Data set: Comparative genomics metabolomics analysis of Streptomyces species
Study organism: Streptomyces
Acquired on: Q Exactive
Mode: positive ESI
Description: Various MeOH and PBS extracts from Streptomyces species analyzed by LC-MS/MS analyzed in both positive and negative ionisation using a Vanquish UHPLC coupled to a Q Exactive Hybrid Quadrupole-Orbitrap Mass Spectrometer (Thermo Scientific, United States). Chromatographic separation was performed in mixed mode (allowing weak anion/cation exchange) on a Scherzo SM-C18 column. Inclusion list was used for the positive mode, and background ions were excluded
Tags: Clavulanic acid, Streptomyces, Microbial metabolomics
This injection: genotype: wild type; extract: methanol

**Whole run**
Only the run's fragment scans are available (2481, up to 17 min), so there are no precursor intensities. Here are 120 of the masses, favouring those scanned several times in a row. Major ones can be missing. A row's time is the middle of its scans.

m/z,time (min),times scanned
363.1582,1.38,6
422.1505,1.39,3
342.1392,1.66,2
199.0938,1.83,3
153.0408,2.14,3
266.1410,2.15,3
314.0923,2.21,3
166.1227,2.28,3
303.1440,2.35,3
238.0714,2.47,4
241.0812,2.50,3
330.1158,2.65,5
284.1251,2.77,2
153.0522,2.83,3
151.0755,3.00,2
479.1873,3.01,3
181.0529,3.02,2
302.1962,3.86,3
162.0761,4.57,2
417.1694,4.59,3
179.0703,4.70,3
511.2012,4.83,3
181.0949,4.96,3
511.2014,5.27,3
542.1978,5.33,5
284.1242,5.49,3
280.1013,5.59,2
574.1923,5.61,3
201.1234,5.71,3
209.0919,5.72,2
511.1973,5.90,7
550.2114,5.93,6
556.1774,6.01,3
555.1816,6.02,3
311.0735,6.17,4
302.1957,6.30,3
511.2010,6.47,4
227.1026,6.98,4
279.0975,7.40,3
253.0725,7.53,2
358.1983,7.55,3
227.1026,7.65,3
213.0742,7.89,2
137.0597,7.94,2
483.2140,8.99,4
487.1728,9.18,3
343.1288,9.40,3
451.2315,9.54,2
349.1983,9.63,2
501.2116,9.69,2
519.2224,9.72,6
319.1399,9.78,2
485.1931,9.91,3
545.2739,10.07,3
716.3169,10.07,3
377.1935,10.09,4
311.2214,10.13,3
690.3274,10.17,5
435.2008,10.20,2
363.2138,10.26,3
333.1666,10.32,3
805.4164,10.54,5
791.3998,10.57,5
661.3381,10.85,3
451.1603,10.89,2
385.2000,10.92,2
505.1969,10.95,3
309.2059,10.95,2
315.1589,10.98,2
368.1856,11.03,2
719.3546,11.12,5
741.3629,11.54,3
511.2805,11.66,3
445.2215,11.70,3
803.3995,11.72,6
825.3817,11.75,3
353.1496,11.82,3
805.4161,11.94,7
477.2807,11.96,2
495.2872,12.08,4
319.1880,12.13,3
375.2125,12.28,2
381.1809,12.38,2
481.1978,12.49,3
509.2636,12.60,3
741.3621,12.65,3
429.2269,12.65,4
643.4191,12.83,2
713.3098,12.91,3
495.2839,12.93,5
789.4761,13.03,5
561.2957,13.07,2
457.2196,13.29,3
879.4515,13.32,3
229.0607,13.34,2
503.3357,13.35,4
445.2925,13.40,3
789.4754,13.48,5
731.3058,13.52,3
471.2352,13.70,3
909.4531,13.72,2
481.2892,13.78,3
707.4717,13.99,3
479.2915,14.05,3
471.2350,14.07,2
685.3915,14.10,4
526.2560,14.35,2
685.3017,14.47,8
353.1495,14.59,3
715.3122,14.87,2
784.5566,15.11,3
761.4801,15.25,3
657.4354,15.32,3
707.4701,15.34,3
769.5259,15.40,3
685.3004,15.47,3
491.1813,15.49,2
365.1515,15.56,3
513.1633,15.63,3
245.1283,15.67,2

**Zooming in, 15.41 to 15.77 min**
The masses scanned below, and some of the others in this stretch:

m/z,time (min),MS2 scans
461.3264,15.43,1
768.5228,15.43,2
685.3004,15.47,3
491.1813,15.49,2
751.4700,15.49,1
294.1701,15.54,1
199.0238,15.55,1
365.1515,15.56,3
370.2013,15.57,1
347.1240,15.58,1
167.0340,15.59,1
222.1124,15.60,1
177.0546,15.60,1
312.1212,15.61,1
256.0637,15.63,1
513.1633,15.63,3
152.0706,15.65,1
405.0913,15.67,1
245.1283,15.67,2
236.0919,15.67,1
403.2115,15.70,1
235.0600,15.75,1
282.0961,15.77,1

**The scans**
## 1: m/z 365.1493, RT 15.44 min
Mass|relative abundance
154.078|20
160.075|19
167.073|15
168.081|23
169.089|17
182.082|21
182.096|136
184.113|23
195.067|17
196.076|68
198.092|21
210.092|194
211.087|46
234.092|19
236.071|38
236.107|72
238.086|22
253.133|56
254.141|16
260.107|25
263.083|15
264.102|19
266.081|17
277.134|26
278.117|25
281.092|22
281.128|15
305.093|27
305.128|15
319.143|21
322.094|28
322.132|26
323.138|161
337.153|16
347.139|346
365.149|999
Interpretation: C21H21N2O4+; most likely C21H20N2O4 as [M+H]+. No structure assigned.
Annotated peaks: m/z 160.075 C10H10NO+; m/z 168.081 C12H10N+; m/z 182.082 C9H12NO3+; m/z 182.096 C13H12N+; m/z 184.113 C13H14N+; m/z 196.076 C13H10NO+; m/z 198.092 C13H12NO+; m/z 210.092 C14H12NO+; m/z 211.087 C13H11N2O+; m/z 234.092 C16H12NO+; m/z 236.071 C15H10NO2+; m/z 236.107 C16H14NO+; m/z 238.086 C15H12NO2+; m/z 253.133 C16H17N2O+; m/z 260.107 C18H14NO+; m/z 263.083 C16H11N2O2+; m/z 264.102 C17H14NO2+; m/z 266.081 C16H12NO3+ (C5H9NO lost); m/z 277.134 C18H17N2O+ (C3H4O3 lost); m/z 278.117 C18H16NO2+ (C3H5NO2 lost); m/z 281.092 C16H13N2O3+ (C5H8O lost); m/z 281.128 C17H17N2O2+ (C4H4O2 lost); m/z 305.093 C18H13N2O3+ (C3H8O lost); m/z 347.139 C21H19N2O3+ (H2O lost); m/z 365.149 C21H21N2O4+ precursor

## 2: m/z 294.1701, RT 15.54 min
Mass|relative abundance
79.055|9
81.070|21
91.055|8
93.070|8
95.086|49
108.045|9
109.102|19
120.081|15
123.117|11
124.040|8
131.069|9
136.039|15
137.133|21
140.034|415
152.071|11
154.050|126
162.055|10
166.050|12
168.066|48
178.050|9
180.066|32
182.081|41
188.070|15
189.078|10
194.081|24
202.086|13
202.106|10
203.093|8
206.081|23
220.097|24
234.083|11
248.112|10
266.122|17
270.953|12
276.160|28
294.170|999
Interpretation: Ion formula C16H24NO4+; adduct and structure open.
Annotated peaks: m/z 81.070 C6H9+; m/z 95.086 C7H11+; m/z 109.102 C8H13+; m/z 137.133 C10H17+; m/z 140.034 C6H6NO3+; m/z 154.050 C7H8NO3+; m/z 168.066 C8H10NO3+; m/z 180.066 C9H10NO3+; m/z 182.081 C9H12NO3+; m/z 194.081 C10H12NO3+; m/z 206.081 C11H12NO3+ (C5H12O lost); m/z 220.097 C12H14NO3+ (C4H10O lost); m/z 276.160 C16H22NO3+ (H2O lost); m/z 294.170 C16H24NO4+ precursor

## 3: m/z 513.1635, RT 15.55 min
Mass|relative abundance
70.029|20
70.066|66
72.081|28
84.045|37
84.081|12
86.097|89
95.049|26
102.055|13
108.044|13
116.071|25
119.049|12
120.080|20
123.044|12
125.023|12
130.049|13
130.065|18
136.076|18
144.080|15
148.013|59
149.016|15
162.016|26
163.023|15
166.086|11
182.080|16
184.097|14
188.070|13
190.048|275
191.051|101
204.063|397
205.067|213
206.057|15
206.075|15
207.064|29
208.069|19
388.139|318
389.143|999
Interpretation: Best ion formula, uncertain: C27H26N2NaO7+. This ion alone may not settle the call.

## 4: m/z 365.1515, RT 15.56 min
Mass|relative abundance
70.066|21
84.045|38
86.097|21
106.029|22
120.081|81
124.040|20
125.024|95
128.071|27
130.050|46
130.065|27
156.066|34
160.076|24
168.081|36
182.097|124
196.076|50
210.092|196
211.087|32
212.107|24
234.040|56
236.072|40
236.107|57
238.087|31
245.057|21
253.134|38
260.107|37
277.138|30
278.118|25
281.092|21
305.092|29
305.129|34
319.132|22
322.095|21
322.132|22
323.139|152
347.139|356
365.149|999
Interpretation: Fragments with one fitting formula: 156.066 C7H10NO3+, 130.065 C9H8N+, 130.050 C5H8NO3+, 128.071 C6H10NO2+, 125.024 C6H5O3+, 124.040 C6H6NO2+, 120.081 C8H10N+, 86.097 C5H12N+. Possible markers: 120.081 (phenylalanine immonium).

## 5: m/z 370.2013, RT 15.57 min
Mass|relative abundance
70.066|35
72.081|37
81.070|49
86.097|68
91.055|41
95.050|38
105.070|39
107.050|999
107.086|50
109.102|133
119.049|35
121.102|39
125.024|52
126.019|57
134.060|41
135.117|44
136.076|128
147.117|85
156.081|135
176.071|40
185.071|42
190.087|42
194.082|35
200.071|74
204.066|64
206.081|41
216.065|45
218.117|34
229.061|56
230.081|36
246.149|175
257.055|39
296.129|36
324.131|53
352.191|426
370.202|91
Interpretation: Ion formula C22H28NO4+; adduct and structure open. Likely class: Phenols.
Annotated peaks: m/z 81.070 C6H9+; m/z 86.097 C5H12N+; m/z 91.055 C7H7+; m/z 107.050 C7H7O+; m/z 107.086 C8H11+; m/z 109.102 C8H13+; m/z 125.024 C6H5O3+; m/z 126.019 C5H4NO3+; m/z 134.060 C8H8NO+; m/z 135.117 C10H15+; m/z 136.076 C8H10NO+; m/z 147.117 C11H15+; m/z 156.081 C11H10N+; m/z 190.087 C11H12NO2+; m/z 200.071 C12H10NO2+; m/z 204.066 C11H10NO3+; m/z 206.081 C11H12NO3+; m/z 216.065 C12H10NO3+; m/z 246.149 C15H20NO2+; m/z 352.191 C22H26NO3+ (H2O lost); m/z 370.202 C22H28NO4+ precursor

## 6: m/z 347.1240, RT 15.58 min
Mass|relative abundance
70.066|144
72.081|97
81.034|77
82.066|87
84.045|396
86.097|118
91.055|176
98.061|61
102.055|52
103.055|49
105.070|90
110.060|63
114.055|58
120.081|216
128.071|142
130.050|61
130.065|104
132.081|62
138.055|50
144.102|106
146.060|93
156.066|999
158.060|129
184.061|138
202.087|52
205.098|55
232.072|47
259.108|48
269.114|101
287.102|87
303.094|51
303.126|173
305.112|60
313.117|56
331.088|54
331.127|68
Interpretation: Best ion formula, uncertain: C17H19N2O6+. This spectrum alone may not be enough to confirm it.
Chance of each structure for C17H18N2O6 [M+H]+: O=C(O)c1cc2c([nH]c3ccccc32)c(C(O)CC(O)C(O)CO)n1 (in silico), p=0.10; something else, p=0.90
Annotated peaks: m/z 70.066 C4H8N+; m/z 72.081 C4H10N+; m/z 81.034 C5H5O+; m/z 82.066 C5H8N+; m/z 84.045 C4H6NO+; m/z 86.097 C5H12N+; m/z 91.055 C7H7+; m/z 98.061 C5H8NO+; m/z 102.055 C4H8NO2+; m/z 103.055 C8H7+; m/z 105.070 C8H9+; m/z 110.060 C6H8NO+; m/z 114.055 C5H8NO2+; m/z 120.081 C8H10N+; m/z 128.071 C6H10NO2+; m/z 130.050 C5H8NO3+; m/z 130.065 C9H8N+; m/z 132.081 C9H10N+; m/z 138.055 C7H8NO2+; m/z 144.102 C7H14NO2+; m/z 146.060 C9H8NO+; m/z 156.066 C7H10NO3+; m/z 158.060 C10H8NO+; m/z 184.061 C8H10NO4+; m/z 202.087 C12H12NO2+; m/z 205.098 C11H13N2O2+; m/z 259.108 C14H15N2O3+ (C3H4O3 lost)

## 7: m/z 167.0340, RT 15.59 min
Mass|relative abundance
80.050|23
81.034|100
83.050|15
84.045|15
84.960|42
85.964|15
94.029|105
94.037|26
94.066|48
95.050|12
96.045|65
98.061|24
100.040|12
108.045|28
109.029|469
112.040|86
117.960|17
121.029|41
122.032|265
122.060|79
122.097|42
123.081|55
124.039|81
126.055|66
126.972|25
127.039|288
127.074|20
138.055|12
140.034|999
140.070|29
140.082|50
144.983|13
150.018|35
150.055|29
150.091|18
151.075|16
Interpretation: Ion formula C8H7O4+; adduct and structure open. Much of the strong signal is not assigned to this ion.

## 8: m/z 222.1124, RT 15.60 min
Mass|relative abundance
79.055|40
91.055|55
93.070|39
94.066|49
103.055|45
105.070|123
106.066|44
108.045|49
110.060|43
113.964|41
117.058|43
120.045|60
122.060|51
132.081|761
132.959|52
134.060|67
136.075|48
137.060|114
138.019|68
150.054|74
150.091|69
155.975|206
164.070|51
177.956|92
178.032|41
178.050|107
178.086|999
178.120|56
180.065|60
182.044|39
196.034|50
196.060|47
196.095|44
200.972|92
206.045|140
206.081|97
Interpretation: C12H16NO3+; most likely C12H15NO3 as [M+H]+. No structure assigned.
Annotated peaks: m/z 91.055 C7H7+; m/z 94.066 C6H8N+; m/z 103.055 C8H7+; m/z 105.070 C8H9+; m/z 106.066 C7H8N+; m/z 108.045 C6H6NO+; m/z 110.060 C6H8NO+; m/z 120.045 C7H6NO+; m/z 122.060 C7H8NO+; m/z 132.081 C9H10N+ (C3H6O3 lost); m/z 134.060 C8H8NO+ (C4H8O2 lost); m/z 136.075 C8H10NO+ (C4H6O2 lost); m/z 137.060 C8H9O2+ (C4H7NO lost); m/z 138.019 C6H4NO3+ (C6H12 lost); m/z 150.054 C8H8NO2+ (C4H8O lost); m/z 150.091 C9H12NO+ (C3H4O2 lost); m/z 164.070 C9H10NO2+ (C3H6O lost); m/z 178.050 C9H8NO3+ (C3H8 lost); m/z 178.086 C10H12NO2+ (C2H4O lost); m/z 180.065 C9H10NO3+ (C3H6 lost); m/z 206.081 C11H12NO3+ (CH4 lost)

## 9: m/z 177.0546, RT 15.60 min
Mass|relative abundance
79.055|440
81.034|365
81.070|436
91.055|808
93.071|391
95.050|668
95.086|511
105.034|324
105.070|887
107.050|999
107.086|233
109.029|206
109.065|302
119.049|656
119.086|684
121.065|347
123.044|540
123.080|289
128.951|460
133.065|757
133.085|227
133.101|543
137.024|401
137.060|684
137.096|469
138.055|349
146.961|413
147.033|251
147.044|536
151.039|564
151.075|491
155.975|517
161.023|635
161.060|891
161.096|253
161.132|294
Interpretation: Ion formula C10H9O3+; adduct and structure open.
Annotated peaks: m/z 79.055 C6H7+ (C4H2O3 lost); m/z 81.034 C5H5O+ (C5H4O2 lost); m/z 91.055 C7H7+ (C3H2O3 lost); m/z 93.071 C7H9+ (C3O3 lost); m/z 95.050 C6H7O+ (C4H2O2 lost); m/z 105.034 C7H5O+ (C3H4O2 lost); m/z 105.070 C8H9+ (C2O3 lost); m/z 107.050 C7H7O+ (C3H2O2 lost); m/z 109.029 C6H5O2+ (C4H4O lost); m/z 119.049 C8H7O+ (C2H2O2 lost); m/z 121.065 C8H9O+ (C2O2 lost); m/z 123.044 C7H7O2+ (C3H2O lost); m/z 133.065 C9H9O+ (CO2 lost); m/z 137.024 C7H5O3+ (C3H4 lost); m/z 147.044 C9H7O2+ (CH2O lost); m/z 151.039 C8H7O3+ (C2H2 lost); m/z 161.023 C9H5O3+ (CH4 lost)

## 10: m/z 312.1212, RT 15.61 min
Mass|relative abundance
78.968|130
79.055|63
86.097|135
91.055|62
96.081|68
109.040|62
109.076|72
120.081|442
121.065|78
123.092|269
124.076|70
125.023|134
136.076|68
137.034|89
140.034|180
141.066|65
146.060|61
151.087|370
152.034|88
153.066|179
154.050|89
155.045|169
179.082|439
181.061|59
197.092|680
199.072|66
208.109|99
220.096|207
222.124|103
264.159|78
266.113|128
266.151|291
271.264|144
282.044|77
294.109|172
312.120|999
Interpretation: Fragments with one fitting formula: 154.050 C7H8NO3+, 153.066 C7H9N2O2+, 151.087 C8H11N2O+, 141.066 C6H9N2O2+, 140.034 C6H6NO3+, 136.076 C8H10NO+, 125.023 C6H5O3+, 124.076 C7H10NO+, 123.092 C7H11N2+, 121.065 C8H9O+, 120.081 C8H10N+, 109.076 C6H9N2+, 109.040 C5H5N2O+, 96.081 C6H10N+, 86.097 C5H12N+. Possible markers: 120.081 (phenylalanine immonium), 86.097 (leucine or isoleucine immonium).

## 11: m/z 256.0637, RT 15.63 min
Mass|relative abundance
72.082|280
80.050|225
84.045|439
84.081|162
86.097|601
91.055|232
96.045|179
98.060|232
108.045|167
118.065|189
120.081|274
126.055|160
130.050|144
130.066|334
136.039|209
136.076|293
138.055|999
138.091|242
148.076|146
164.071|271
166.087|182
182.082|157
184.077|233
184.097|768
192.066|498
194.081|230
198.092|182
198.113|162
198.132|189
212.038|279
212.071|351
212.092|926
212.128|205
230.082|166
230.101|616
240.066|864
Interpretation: Fragments with one fitting formula: 166.087 C9H12NO2+, 138.091 C8H12NO+, 138.055 C7H8NO2+, 136.076 C8H10NO+, 130.066 C9H8N+, 130.050 C5H8NO3+, 126.055 C6H8NO2+, 120.081 C8H10N+, 118.065 C8H8N+, 108.045 C6H6NO+, 98.060 C5H8NO+, 96.045 C5H6NO+, 91.055 C7H7+, 84.081 C5H10N+. Possible markers: 136.076 (tyrosine immonium), 130.066 (indole methylene), 120.081 (phenylalanine immonium).

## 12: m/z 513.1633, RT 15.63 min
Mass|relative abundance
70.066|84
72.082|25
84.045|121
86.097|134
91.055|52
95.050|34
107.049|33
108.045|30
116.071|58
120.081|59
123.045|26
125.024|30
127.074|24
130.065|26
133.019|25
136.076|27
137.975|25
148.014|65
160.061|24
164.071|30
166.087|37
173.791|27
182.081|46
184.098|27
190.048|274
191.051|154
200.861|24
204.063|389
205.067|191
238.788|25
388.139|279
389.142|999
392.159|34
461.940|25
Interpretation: Best ion formula, uncertain: C27H26N2NaO7+. This ion alone may not settle the call.

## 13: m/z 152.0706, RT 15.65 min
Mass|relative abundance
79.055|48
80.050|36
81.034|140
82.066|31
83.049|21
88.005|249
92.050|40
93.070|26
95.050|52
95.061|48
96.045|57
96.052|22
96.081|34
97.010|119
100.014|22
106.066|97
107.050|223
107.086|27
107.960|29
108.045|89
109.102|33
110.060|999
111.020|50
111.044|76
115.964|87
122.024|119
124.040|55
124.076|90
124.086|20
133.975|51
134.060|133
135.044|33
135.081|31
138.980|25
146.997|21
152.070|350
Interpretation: Ion formula C8H10NO2+; adduct and structure open. Likely class: Phenols.
Annotated peaks: m/z 79.055 C6H7+ (C2H3NO2 lost); m/z 81.034 C5H5O+ (C3H5NO lost); m/z 92.050 C6H6N+ (C2H4O2 lost); m/z 95.050 C6H7O+ (C2H3NO lost); m/z 96.045 C5H6NO+ (C3H4O lost); m/z 106.066 C7H8N+ (CH2O2 lost); m/z 107.050 C7H7O+ (CH3NO lost); m/z 108.045 C6H6NO+ (C2H4O lost); m/z 110.060 C6H8NO+ (C2H2O lost); m/z 111.044 C6H7O2+ (C2H3N lost); m/z 122.024 C6H4NO2+ (C2H6 lost); m/z 124.040 C6H6NO2+ (C2H4 lost); m/z 124.076 C7H10NO+ (CO lost); m/z 134.060 C8H8NO+ (H2O lost); m/z 152.070 C8H10NO2+ precursor

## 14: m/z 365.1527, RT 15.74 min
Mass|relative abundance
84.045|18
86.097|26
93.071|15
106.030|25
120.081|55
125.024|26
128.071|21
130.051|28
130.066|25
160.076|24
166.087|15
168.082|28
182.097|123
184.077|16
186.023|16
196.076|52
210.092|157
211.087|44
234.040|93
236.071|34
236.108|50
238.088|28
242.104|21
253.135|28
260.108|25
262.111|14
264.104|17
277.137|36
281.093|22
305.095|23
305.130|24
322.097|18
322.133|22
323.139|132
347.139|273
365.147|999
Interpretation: Fragments with one fitting formula: 166.087 C9H12NO2+, 130.066 C9H8N+, 130.051 C5H8NO3+, 125.024 C6H5O3+, 120.081 C8H10N+. Possible markers: 120.081 (phenylalanine immonium).

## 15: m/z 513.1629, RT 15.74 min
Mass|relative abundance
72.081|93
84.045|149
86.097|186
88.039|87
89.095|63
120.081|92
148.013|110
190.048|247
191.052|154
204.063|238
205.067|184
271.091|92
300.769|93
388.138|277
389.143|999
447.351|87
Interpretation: Best ion formula, uncertain: C27H26N2NaO7+. This ion alone may not settle the call.

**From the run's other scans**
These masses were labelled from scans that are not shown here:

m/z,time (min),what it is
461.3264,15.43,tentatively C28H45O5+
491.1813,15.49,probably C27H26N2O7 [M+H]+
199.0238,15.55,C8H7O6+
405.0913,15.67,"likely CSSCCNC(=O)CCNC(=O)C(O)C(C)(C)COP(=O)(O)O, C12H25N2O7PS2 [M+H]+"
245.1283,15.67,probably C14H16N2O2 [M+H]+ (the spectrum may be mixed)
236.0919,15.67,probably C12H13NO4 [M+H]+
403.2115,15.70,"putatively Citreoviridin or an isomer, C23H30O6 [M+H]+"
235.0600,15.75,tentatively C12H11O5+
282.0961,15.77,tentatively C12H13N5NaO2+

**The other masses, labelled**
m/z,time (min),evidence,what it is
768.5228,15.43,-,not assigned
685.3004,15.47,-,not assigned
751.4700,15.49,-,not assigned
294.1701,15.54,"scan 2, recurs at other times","C16H24NO4+ (perhaps background, or a peak's tail)"
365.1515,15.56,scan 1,probably C21H20N2O4 [M+H]+
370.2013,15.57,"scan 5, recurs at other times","C22H28NO4+ (perhaps background, or a peak's tail)"
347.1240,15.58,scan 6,tentatively C17H19N2O6+
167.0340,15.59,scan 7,probably C8H7O4+ (the spectrum may be mixed)
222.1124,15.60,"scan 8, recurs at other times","probably C12H15NO3 [M+H]+ (perhaps background, or a peak's tail)"
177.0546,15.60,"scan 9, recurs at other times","C10H9O3+ (perhaps background, or a peak's tail)"
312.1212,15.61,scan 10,not assigned
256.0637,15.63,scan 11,not assigned
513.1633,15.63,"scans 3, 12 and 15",tentatively C27H26N2NaO7+
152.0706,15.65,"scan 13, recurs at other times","C8H10NO2+ (perhaps background, or a peak's tail)"